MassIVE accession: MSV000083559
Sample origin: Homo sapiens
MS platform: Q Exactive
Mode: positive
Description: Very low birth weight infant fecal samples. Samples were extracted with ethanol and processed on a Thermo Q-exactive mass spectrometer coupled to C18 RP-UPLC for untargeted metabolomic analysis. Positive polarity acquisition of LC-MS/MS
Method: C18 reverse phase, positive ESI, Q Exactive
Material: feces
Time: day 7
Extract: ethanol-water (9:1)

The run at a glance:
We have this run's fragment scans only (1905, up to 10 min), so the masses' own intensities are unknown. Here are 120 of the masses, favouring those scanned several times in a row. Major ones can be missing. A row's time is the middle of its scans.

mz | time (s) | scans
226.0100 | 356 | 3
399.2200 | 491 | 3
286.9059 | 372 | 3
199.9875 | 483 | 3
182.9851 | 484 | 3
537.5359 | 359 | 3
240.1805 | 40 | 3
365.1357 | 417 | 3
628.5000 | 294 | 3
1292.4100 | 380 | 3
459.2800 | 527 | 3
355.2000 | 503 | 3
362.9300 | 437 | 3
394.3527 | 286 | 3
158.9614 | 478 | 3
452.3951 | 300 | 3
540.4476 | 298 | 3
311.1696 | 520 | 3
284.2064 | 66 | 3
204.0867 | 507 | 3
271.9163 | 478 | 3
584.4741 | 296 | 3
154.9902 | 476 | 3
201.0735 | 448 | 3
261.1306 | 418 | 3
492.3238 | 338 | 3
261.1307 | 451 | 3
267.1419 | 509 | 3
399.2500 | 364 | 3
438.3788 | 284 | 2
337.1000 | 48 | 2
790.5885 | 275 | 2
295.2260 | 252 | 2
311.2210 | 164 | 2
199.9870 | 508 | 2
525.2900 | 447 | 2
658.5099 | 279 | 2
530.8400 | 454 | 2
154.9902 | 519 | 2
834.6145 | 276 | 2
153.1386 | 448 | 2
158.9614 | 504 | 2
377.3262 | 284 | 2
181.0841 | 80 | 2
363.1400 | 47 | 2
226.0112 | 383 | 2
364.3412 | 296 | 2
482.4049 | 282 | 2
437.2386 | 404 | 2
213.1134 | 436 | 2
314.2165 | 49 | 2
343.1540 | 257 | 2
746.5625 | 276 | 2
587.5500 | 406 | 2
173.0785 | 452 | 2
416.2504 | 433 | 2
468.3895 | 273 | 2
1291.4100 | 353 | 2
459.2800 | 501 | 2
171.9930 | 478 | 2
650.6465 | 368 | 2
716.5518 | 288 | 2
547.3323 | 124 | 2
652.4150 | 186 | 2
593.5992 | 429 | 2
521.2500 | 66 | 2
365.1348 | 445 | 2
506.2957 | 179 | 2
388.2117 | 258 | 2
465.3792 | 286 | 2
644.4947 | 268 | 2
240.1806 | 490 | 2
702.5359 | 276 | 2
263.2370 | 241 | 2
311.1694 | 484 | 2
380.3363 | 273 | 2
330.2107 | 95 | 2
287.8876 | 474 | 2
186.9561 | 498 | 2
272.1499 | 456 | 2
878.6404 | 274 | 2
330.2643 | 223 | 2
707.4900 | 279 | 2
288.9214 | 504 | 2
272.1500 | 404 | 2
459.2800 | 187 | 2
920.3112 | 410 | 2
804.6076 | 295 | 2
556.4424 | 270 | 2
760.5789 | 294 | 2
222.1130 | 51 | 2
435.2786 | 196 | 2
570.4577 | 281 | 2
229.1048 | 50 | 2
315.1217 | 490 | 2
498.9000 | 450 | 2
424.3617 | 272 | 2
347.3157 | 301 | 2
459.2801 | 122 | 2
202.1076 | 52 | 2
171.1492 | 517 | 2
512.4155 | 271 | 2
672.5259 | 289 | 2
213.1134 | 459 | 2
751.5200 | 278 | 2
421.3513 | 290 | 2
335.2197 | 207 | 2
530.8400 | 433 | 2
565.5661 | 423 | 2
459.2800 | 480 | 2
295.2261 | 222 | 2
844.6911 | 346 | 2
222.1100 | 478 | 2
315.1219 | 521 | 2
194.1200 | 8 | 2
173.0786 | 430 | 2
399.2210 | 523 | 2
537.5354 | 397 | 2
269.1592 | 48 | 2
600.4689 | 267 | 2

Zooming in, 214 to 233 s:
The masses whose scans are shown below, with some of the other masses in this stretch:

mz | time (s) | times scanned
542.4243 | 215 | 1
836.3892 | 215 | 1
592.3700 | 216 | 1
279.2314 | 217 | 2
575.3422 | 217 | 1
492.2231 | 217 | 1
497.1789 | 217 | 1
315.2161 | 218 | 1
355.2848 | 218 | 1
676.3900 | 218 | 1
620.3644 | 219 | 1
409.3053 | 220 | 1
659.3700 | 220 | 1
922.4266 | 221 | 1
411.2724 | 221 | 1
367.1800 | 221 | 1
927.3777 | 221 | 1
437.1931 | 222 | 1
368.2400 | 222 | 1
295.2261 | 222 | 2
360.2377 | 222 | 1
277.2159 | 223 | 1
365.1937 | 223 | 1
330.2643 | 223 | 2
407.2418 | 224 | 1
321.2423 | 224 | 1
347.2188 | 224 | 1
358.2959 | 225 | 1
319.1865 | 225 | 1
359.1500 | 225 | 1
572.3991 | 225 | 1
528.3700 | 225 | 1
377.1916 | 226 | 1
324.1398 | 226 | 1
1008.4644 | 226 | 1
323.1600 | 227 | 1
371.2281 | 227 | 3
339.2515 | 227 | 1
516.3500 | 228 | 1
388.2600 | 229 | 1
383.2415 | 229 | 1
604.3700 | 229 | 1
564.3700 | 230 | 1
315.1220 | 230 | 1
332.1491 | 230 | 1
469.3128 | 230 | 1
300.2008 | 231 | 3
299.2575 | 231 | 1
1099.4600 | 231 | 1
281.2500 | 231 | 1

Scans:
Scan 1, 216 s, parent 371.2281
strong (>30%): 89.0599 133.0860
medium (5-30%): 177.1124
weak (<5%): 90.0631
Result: [M+H]+ of C16H34O9: Octaethylene glycol, OCCOCCOCCOCCOCCOCCOCCOCCO. Estimated probability 0.91. Class: Organooxygen compounds.
Assigned peaks:
177.1124 C8H17O4+ from *CCOCCOCCOCCO
89.0599 C4H9O2+ from *CCOCCO
Candidates for C16H34O9 [M+H]+, with the chance of each:
Octaethylene glycol, OCCOCCOCCOCCOCCOCCOCCOCCO (91%)
other (9%)

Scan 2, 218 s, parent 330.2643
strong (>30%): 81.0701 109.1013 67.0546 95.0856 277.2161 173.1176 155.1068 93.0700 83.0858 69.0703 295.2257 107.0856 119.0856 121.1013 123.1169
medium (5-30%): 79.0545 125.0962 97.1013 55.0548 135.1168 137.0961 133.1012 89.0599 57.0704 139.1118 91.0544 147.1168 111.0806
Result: C18H36NO4+; most likely C18H32O4 as [M+NH4]+. No structure assigned. Estimated probability 0.98.
Assigned peaks:
295.2257 C18H31O3+ loss of H2O + NH3
277.2161 C18H29O2+ loss of 2 H2O + NH3
173.1176 C9H17O3+
155.1068 C9H15O2+
147.1168 C11H15+
139.1118 C9H15O+
137.0961 C9H13O+
135.1168 C10H15+
125.0962 C8H13O+
123.1169 C9H15+
121.1013 C9H13+
119.0856 C9H11+
111.0806 C7H11O+
109.1013 C8H13+
107.0856 C8H11+
97.1013 C7H13+
95.0856 C7H11+
93.0700 C7H9+
91.0544 C7H7+
83.0858 C6H11+
81.0701 C6H9+
79.0545 C6H7+
69.0703 C5H9+
67.0546 C5H7+
57.0704 C4H9+
55.0548 C4H7+

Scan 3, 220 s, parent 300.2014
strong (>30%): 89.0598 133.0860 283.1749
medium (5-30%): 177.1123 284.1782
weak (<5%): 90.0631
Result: [M+NH4]+ of C12H26O7: Hexaethylene glycol, OCCOCCOCCOCCOCCOCCO. Estimated probability 0.94. Class: Organooxygen compounds.
Assigned peaks:
283.1749 C12H27O7+ loss of NH3
89.0598 C4H9O2+ from *CCOCCO
Candidates for C12H26O7 [M+NH4]+, with the chance of each:
Hexaethylene glycol, OCCOCCOCCOCCOCCOCCO (94%)
other (6%)

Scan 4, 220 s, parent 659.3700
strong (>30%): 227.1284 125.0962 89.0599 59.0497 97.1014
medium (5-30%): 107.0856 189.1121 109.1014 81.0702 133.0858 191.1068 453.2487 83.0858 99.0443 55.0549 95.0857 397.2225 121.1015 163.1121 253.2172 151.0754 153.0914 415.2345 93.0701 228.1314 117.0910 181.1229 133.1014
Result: Low-mass fragments fit 121.1015 C9H13+, 109.1014 C8H13+, 107.0856 C8H11+, 97.1014 C7H13+, 95.0857 C7H11+, 93.0701 C7H9+, 89.0599 C4H9O2+, 83.0858 C6H11+, 81.0702 C6H9+, 59.0497 C3H7O+, 55.0549 C4H7+. Candidate ion formulas, none certain: C37H56O8P+ 0.12. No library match.

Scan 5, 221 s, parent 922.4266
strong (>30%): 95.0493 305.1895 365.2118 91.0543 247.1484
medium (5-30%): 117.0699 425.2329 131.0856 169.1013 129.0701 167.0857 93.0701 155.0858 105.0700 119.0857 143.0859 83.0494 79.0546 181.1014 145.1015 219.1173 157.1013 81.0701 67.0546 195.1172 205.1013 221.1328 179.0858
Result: Low-mass fragments fit 169.1013 C13H13+, 157.1013 C12H13+, 155.0858 C12H11+, 145.1015 C11H13+, 143.0859 C11H11+, 131.0856 C10H11+, 129.0701 C10H9+, 119.0857 C9H11+, 117.0699 C9H9+, 105.0700 C8H9+, 93.0701 C7H9+, 91.0543 C7H7+, 81.0701 C6H9+, 79.0546 C6H7+, 67.0546 C5H7+. No formula scored well. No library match.

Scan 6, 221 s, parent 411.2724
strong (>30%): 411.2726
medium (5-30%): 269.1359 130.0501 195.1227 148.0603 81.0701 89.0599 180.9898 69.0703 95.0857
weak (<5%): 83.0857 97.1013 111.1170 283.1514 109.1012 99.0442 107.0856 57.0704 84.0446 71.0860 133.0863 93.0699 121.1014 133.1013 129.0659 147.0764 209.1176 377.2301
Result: C23H39O6+; most likely C23H38O6 as [M+H]+. No structure assigned. A better scan would help confirm this. Estimated probability 0.72.
Assigned peaks:
411.2726 precursor
377.2301 C22H33O5+
209.1176 C12H17O3+
195.1227 C8H19O5+
121.1014 C9H13+
111.1170 C8H15+
109.1012 C8H13+
107.0856 C8H11+
99.0442 C5H7O2+
97.1013 C7H13+
95.0857 C7H11+
93.0699 C7H9+
83.0857 C6H11+
81.0701 C6H9+
71.0860 C5H11+
69.0703 C5H9+
57.0704 C4H9+

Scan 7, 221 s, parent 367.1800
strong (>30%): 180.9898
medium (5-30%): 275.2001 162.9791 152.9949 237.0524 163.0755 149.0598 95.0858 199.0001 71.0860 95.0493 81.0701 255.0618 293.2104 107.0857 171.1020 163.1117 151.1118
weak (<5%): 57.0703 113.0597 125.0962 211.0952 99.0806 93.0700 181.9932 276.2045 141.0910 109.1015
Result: Low-mass fragments fit 107.0857 C8H11+, 95.0858 C7H11+, 81.0701 C6H9+, 71.0860 C5H11+. No formula scored well. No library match.

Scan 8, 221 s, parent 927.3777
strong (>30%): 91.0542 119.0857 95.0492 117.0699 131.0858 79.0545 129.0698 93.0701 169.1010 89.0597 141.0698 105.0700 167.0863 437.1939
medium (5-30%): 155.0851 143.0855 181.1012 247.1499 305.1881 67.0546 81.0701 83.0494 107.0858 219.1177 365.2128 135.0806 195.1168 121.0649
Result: Low-mass fragments fit 169.1010 C13H13+, 155.0851 C12H11+, 143.0855 C11H11+, 141.0698 C11H9+, 131.0858 C10H11+, 129.0698 C10H9+, 119.0857 C9H11+, 117.0699 C9H9+, 107.0858 C8H11+, 105.0700 C8H9+, 93.0701 C7H9+, 91.0542 C7H7+, 89.0597 C4H9O2+, 81.0701 C6H9+, 79.0545 C6H7+, 67.0546 C5H7+. No formula scored well. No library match.

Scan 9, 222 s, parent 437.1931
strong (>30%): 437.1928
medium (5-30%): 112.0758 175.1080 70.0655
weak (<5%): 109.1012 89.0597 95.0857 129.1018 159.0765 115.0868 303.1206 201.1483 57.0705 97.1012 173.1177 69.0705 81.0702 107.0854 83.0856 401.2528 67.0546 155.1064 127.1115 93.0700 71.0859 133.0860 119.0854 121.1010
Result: Low-mass fragments fit 159.0765 C6H11N2O3+, 121.1010 C9H13+, 119.0854 C9H11+, 115.0868 C5H11N2O+, 109.1012 C8H13+, 107.0854 C8H11+, 97.1012 C7H13+, 95.0857 C7H11+, 93.0700 C7H9+, 89.0597 C4H9O2+, 83.0856 C6H11+, 81.0702 C6H9+, 71.0859 C5H11+, 70.0655 C4H8N+, 69.0705 C5H9+, 67.0546 C5H7+, 57.0705 C4H9+. Candidate ion formulas, none certain: C21H29N2O8+ 0.09. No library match.

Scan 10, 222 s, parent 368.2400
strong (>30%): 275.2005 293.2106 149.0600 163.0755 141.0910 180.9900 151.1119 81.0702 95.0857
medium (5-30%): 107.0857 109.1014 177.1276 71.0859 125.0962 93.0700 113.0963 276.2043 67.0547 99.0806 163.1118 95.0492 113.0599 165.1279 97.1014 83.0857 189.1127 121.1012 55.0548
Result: Tentative composition C18H35NNaO5+. This ion alone may not settle the call. Estimated probability 0.60.
Assigned peaks:
275.2005 C18H27O2+
189.1127 C9H17O4+
177.1276 C12H17O+
165.1279 C11H17O+
163.1118 C11H15O+
163.0755 C10H11O2+
151.1119 C10H15O+
149.0600 C9H9O2+
141.0910 C8H13O2+
125.0962 C8H13O+
121.1012 C9H13+
113.0963 C7H13O+
113.0599 C6H9O2+
109.1014 C8H13+
107.0857 C8H11+
99.0806 C6H11O+
97.1014 C7H13+
95.0857 C7H11+
95.0492 C6H7O+
93.0700 C7H9+
83.0857 C6H11+
81.0702 C6H9+
71.0859 C5H11+
67.0547 C5H7+
55.0548 C4H7+

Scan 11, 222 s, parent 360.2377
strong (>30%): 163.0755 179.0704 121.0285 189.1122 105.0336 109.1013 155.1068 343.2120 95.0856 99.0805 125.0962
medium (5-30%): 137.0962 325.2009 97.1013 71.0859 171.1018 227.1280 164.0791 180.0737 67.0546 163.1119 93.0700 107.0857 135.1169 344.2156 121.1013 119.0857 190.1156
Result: Tentative composition C18H34NO6+. Estimated probability 0.57.
Assigned peaks:
343.2120 C18H31O6+ loss of NH3
325.2009 C18H29O5+ loss of H2O + NH3
227.1280 C12H19O4+
189.1122 C9H17O4+
179.0704 C10H11O3+
171.1018 C9H15O3+
163.1119 C11H15O+
163.0755 C10H11O2+
155.1068 C9H15O2+
137.0962 C9H13O+
135.1169 C10H15+
125.0962 C8H13O+
121.1013 C9H13+
121.0285 C7H5O2+
119.0857 C9H11+
109.1013 C8H13+
107.0857 C8H11+
105.0336 C7H5O+
99.0805 C6H11O+
97.1013 C7H13+
95.0856 C7H11+
93.0700 C7H9+
71.0859 C5H11+
67.0546 C5H7+

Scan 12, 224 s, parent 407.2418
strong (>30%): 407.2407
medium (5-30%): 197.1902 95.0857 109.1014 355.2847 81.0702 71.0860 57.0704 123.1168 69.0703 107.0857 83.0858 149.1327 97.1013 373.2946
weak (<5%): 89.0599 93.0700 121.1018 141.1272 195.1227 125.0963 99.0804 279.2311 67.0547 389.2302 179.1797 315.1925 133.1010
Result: Tentative composition C21H36NaO6+. Estimated probability 0.64.
Assigned peaks:
407.2407 precursor
389.2302 C21H34NaO5+ loss of H2O
315.1925 C18H28NaO3+ loss of C3H8O3
197.1902 C13H25O+
195.1227 C8H19O5+
179.1797 C13H23+
149.1327 C11H17+
141.1272 C9H17O+
125.0963 C8H13O+
123.1168 C9H15+
121.1018 C9H13+
109.1014 C8H13+
107.0857 C8H11+
99.0804 C6H11O+
97.1013 C7H13+
95.0857 C7H11+
93.0700 C7H9+
83.0858 C6H11+
81.0702 C6H9+
71.0860 C5H11+
69.0703 C5H9+
67.0547 C5H7+
57.0704 C4H9+

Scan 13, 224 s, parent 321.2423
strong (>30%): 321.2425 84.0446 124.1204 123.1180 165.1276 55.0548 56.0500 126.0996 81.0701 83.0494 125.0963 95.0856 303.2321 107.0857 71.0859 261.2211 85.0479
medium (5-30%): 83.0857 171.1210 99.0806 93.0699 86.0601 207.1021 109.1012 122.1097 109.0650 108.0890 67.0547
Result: C20H33O3+; most likely C20H32O3 as [M+H]+. No structure assigned. Estimated probability 0.83.
Assigned peaks:
321.2425 precursor
303.2321 C20H31O2+ loss of H2O
261.2211 C18H29O+ loss of C2H4O2
207.1021 C12H15O3+
165.1276 C11H17O+
125.0963 C8H13O+
109.1012 C8H13+
109.0650 C7H9O+
107.0857 C8H11+
99.0806 C6H11O+
95.0856 C7H11+
93.0699 C7H9+
83.0857 C6H11+
83.0494 C5H7O+
81.0701 C6H9+
71.0859 C5H11+
67.0547 C5H7+
55.0548 C4H7+

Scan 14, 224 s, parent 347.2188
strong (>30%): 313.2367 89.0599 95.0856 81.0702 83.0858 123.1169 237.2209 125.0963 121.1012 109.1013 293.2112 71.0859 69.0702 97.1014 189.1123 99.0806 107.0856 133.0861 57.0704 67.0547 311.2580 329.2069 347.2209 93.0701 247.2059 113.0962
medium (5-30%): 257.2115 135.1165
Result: C19H32NaO4+; most likely C19H32O4 as [M+Na]+. No structure assigned. A better scan would help confirm this. Estimated probability 0.73.
Assigned peaks:
347.2209 precursor
329.2069 C19H30NaO3+ loss of H2O
293.2112 C18H29O3+ loss of CH3NaO
257.2115 C15H29O3+ loss of C4H3NaO
247.2059 C17H27O+
237.2209 C16H29O+
189.1123 C9H17O4+
135.1165 C10H15+
125.0963 C8H13O+
123.1169 C9H15+
121.1012 C9H13+
113.0962 C7H13O+
109.1013 C8H13+
107.0856 C8H11+
99.0806 C6H11O+
97.1014 C7H13+
95.0856 C7H11+
93.0701 C7H9+
83.0858 C6H11+
81.0702 C6H9+
71.0859 C5H11+
69.0702 C5H9+
67.0547 C5H7+
57.0704 C4H9+

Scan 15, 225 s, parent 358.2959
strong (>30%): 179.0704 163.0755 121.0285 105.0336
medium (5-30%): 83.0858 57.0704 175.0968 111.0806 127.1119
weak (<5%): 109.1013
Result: Tentative composition C20H40NO4+. A better scan would help confirm this. Estimated probability 0.70.
Assigned peaks:
175.0968 C8H15O4+
163.0755 C10H11O2+
127.1119 C8H15O+
121.0285 C7H5O2+
111.0806 C7H11O+
109.1013 C8H13+
105.0336 C7H5O+
83.0858 C6H11+
57.0704 C4H9+

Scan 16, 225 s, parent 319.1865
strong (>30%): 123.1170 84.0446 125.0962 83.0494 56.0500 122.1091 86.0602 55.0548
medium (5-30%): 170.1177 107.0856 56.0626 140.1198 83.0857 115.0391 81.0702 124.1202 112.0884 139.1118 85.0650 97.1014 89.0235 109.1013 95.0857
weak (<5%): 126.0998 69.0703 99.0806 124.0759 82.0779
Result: C14H27N2O6+; most likely C14H23NO6 as [M+NH4]+. No structure assigned. This ion alone may not settle the call. Estimated probability 0.81.
Assigned peaks:
170.1177 C9H16NO2+
139.1118 C9H15O+
125.0962 C8H13O+
124.0759 C7H10NO+
123.1170 C9H15+
115.0391 C5H7O3+
109.1013 C8H13+
107.0856 C8H11+
99.0806 C6H11O+
97.1014 C7H13+
95.0857 C7H11+
89.0235 C3H5O3+
86.0602 C4H8NO+
85.0650 C5H9O+
84.0446 C4H6NO+
83.0857 C6H11+
83.0494 C5H7O+
81.0702 C6H9+
69.0703 C5H9+
56.0500 C3H6N+
55.0548 C4H7+

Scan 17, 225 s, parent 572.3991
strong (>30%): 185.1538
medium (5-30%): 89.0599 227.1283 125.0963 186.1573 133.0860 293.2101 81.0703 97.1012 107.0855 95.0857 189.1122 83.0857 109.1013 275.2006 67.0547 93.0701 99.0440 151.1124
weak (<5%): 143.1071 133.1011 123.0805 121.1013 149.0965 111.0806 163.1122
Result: Tentatively CCCCCCCCC(=O)OCCOCCOCCOCCOCCOCCOCCOCCOCCO (C27H54O11, [M+NH4]+). Estimated probability 0.70.
Assigned peaks:
293.2101 C18H29O3+
275.2006 C18H27O2+
227.1283 C12H19O4+
189.1122 C9H17O4+
185.1538 C11H21O2+
163.1122 C11H15O+
151.1124 C10H15O+
149.0965 C10H13O+
143.1071 C8H15O2+
125.0963 C8H13O+
123.0805 C8H11O+
121.1013 C9H13+
111.0806 C7H11O+
109.1013 C8H13+
107.0855 C8H11+
99.0440 C5H7O2+
97.1012 C7H13+
95.0857 C7H11+
93.0701 C7H9+
89.0599 C4H9O2+
83.0857 C6H11+
81.0703 C6H9+
67.0547 C5H7+
Candidates for C27H54O11 [M+NH4]+, with the chance of each:
CCCCCCCCC(=O)OCCOCCOCCOCCOCCOCCOCCOCCOCCO (70%)
other (30%)

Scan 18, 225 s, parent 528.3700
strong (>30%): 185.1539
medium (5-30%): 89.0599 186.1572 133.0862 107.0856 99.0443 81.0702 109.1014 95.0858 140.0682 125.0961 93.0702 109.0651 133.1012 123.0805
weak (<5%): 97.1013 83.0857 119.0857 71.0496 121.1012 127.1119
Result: Low-mass fragments fit 109.1014 C8H13+, 107.0856 C8H11+, 95.0858 C7H11+, 93.0702 C7H9+, 89.0599 C4H9O2+, 81.0702 C6H9+. Candidate ion formulas, none certain: C32H50NO5+ 0.28. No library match.

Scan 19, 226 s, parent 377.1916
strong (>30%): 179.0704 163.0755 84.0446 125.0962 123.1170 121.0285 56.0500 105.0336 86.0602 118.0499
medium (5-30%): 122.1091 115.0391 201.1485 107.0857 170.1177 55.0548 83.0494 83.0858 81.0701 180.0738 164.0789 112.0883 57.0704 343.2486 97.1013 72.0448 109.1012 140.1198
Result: Low-mass fragments fit 123.1170 C9H15+, 118.0499 C4H8NO3+, 115.0391 C5H7O3+, 109.1012 C8H13+, 107.0857 C8H11+, 97.1013 C7H13+, 86.0602 C4H8NO+, 84.0446 C4H6NO+, 83.0858 C6H11+, 81.0701 C6H9+, 72.0448 C3H6NO+, 57.0704 C4H9+, 56.0500 C3H6N+, 55.0548 C4H7+. No formula scored well. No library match.

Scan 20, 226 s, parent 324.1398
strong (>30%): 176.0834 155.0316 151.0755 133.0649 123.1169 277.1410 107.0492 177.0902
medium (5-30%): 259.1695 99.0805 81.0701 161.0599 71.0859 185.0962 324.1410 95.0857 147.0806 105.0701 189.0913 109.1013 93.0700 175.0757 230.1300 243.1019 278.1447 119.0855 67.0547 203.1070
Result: Comes out with scan 16, and together they fit one molecule, C14H23NO6, as [M+NH4]+ there and [M+Na]+ here. That would make the ion C14H23NNaO6+.
Assigned peaks:
324.1410 precursor
203.1070 C13H15O2+
189.0913 C12H13O2+
185.0962 C13H13O+
177.0902 C11H13O2+
176.0834 C11H12O2+•
175.0757 C11H11O2+
161.0599 C10H9O2+
155.0316 C5H8NaO4+
151.0755 C9H11O2+
147.0806 C10H11O+
133.0649 C9H9O+
123.1169 C9H15+
119.0855 C9H11+
109.1013 C8H13+
107.0492 C7H7O+
105.0701 C8H9+
99.0805 C6H11O+
95.0857 C7H11+
93.0700 C7H9+
81.0701 C6H9+
71.0859 C5H11+
67.0547 C5H7+

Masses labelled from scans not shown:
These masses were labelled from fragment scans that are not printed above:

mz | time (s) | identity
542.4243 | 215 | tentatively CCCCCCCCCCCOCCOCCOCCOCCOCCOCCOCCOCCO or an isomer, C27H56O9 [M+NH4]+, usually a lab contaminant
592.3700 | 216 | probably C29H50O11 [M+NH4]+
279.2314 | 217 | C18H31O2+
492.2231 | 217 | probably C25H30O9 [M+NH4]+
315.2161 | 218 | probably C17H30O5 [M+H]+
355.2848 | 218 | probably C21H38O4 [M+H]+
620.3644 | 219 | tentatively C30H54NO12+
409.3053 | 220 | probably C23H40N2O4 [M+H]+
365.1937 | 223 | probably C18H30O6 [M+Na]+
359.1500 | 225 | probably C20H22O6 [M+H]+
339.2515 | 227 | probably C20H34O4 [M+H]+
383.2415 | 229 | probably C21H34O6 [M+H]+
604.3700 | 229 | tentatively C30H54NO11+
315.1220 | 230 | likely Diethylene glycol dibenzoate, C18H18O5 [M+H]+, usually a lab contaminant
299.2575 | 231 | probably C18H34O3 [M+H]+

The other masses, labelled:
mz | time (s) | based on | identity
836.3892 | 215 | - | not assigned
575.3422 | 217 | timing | probably [M+H]+ of the molecule that gives 592.3700 (C29H50O11)
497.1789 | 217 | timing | probably [M+Na]+ of the molecule that gives 492.2231 (C25H30O9)
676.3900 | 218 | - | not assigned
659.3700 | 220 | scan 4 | not assigned
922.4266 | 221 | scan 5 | not assigned
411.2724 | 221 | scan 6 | probably C23H38O6 [M+H]+
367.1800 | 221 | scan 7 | not assigned
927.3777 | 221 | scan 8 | not assigned
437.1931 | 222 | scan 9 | not assigned
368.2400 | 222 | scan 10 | tentatively C18H35NNaO5+
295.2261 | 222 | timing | probably [M+H-H2O]+ of the molecule that gives 330.2643 (C18H32O4)
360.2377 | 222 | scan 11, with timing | probably [M+NH4]+ of the molecule that gives 365.1937 (C18H30O6)
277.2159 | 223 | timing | probably [M+H-2H2O]+ of the molecule that gives 330.2643 (C18H32O4)
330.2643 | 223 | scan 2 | probably C18H32O4 [M+NH4]+
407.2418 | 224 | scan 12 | tentatively C21H36NaO6+
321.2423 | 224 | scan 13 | probably C20H32O3 [M+H]+
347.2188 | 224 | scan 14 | probably C19H32O4 [M+Na]+
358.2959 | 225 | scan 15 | tentatively C20H40NO4+
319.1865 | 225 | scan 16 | probably C14H23NO6 [M+NH4]+
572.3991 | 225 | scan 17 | tentatively CCCCCCCCC(=O)OCCOCCOCCOCCOCCOCCOCCOCCOCCO, C27H54O11 [M+NH4]+, usually a lab contaminant
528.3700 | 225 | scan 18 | not assigned
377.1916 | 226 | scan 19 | not assigned
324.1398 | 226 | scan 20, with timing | probably [M+Na]+ of the molecule that gives 319.1865 (C14H23NO6)
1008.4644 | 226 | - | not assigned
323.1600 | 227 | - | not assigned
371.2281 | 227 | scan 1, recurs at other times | Octaethylene glycol, C16H34O9 [M+H]+, usually a lab contaminant (perhaps background, or a peak's tail)
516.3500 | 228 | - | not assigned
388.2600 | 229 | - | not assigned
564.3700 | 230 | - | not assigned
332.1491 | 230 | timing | probably [M+NH4]+ of the molecule that gives 315.1220 (likely Diethylene glycol dibenzoate), usually a lab contaminant
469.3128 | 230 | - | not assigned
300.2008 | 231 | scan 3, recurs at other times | Hexaethylene glycol, C12H26O7 [M+NH4]+, usually a lab contaminant (perhaps background, or a peak's tail)
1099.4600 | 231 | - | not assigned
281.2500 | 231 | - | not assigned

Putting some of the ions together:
- At 216 s, 2 masses probably come from one molecule, C29H50O11: 592.3700 [M+NH4]+ and 575.3422 [M+H]+.
- At 217 s, 2 masses probably come from one molecule, C25H30O9: 492.2231 [M+NH4]+ and 497.1789 [M+Na]+.
- At 223 s, 2 masses probably come from one molecule, C18H30O6: 365.1937 [M+Na]+ and 360.2377 [M+NH4]+.
- At 223 s, 3 masses probably come from one molecule, C18H32O4: 330.2643 [M+NH4]+, 295.2261 [M+H-H2O]+ and 277.2159 [M+H-2H2O]+.
- At 225 s, 2 masses probably come from one molecule, C14H23NO6: 319.1865 [M+NH4]+ and 324.1398 [M+Na]+.
- At 230 s, 2 masses probably come from one molecule, likely Diethylene glycol dibenzoate (C18H18O5), usually a lab contaminant: 315.1220 [M+H]+ and 332.1491 [M+NH4]+.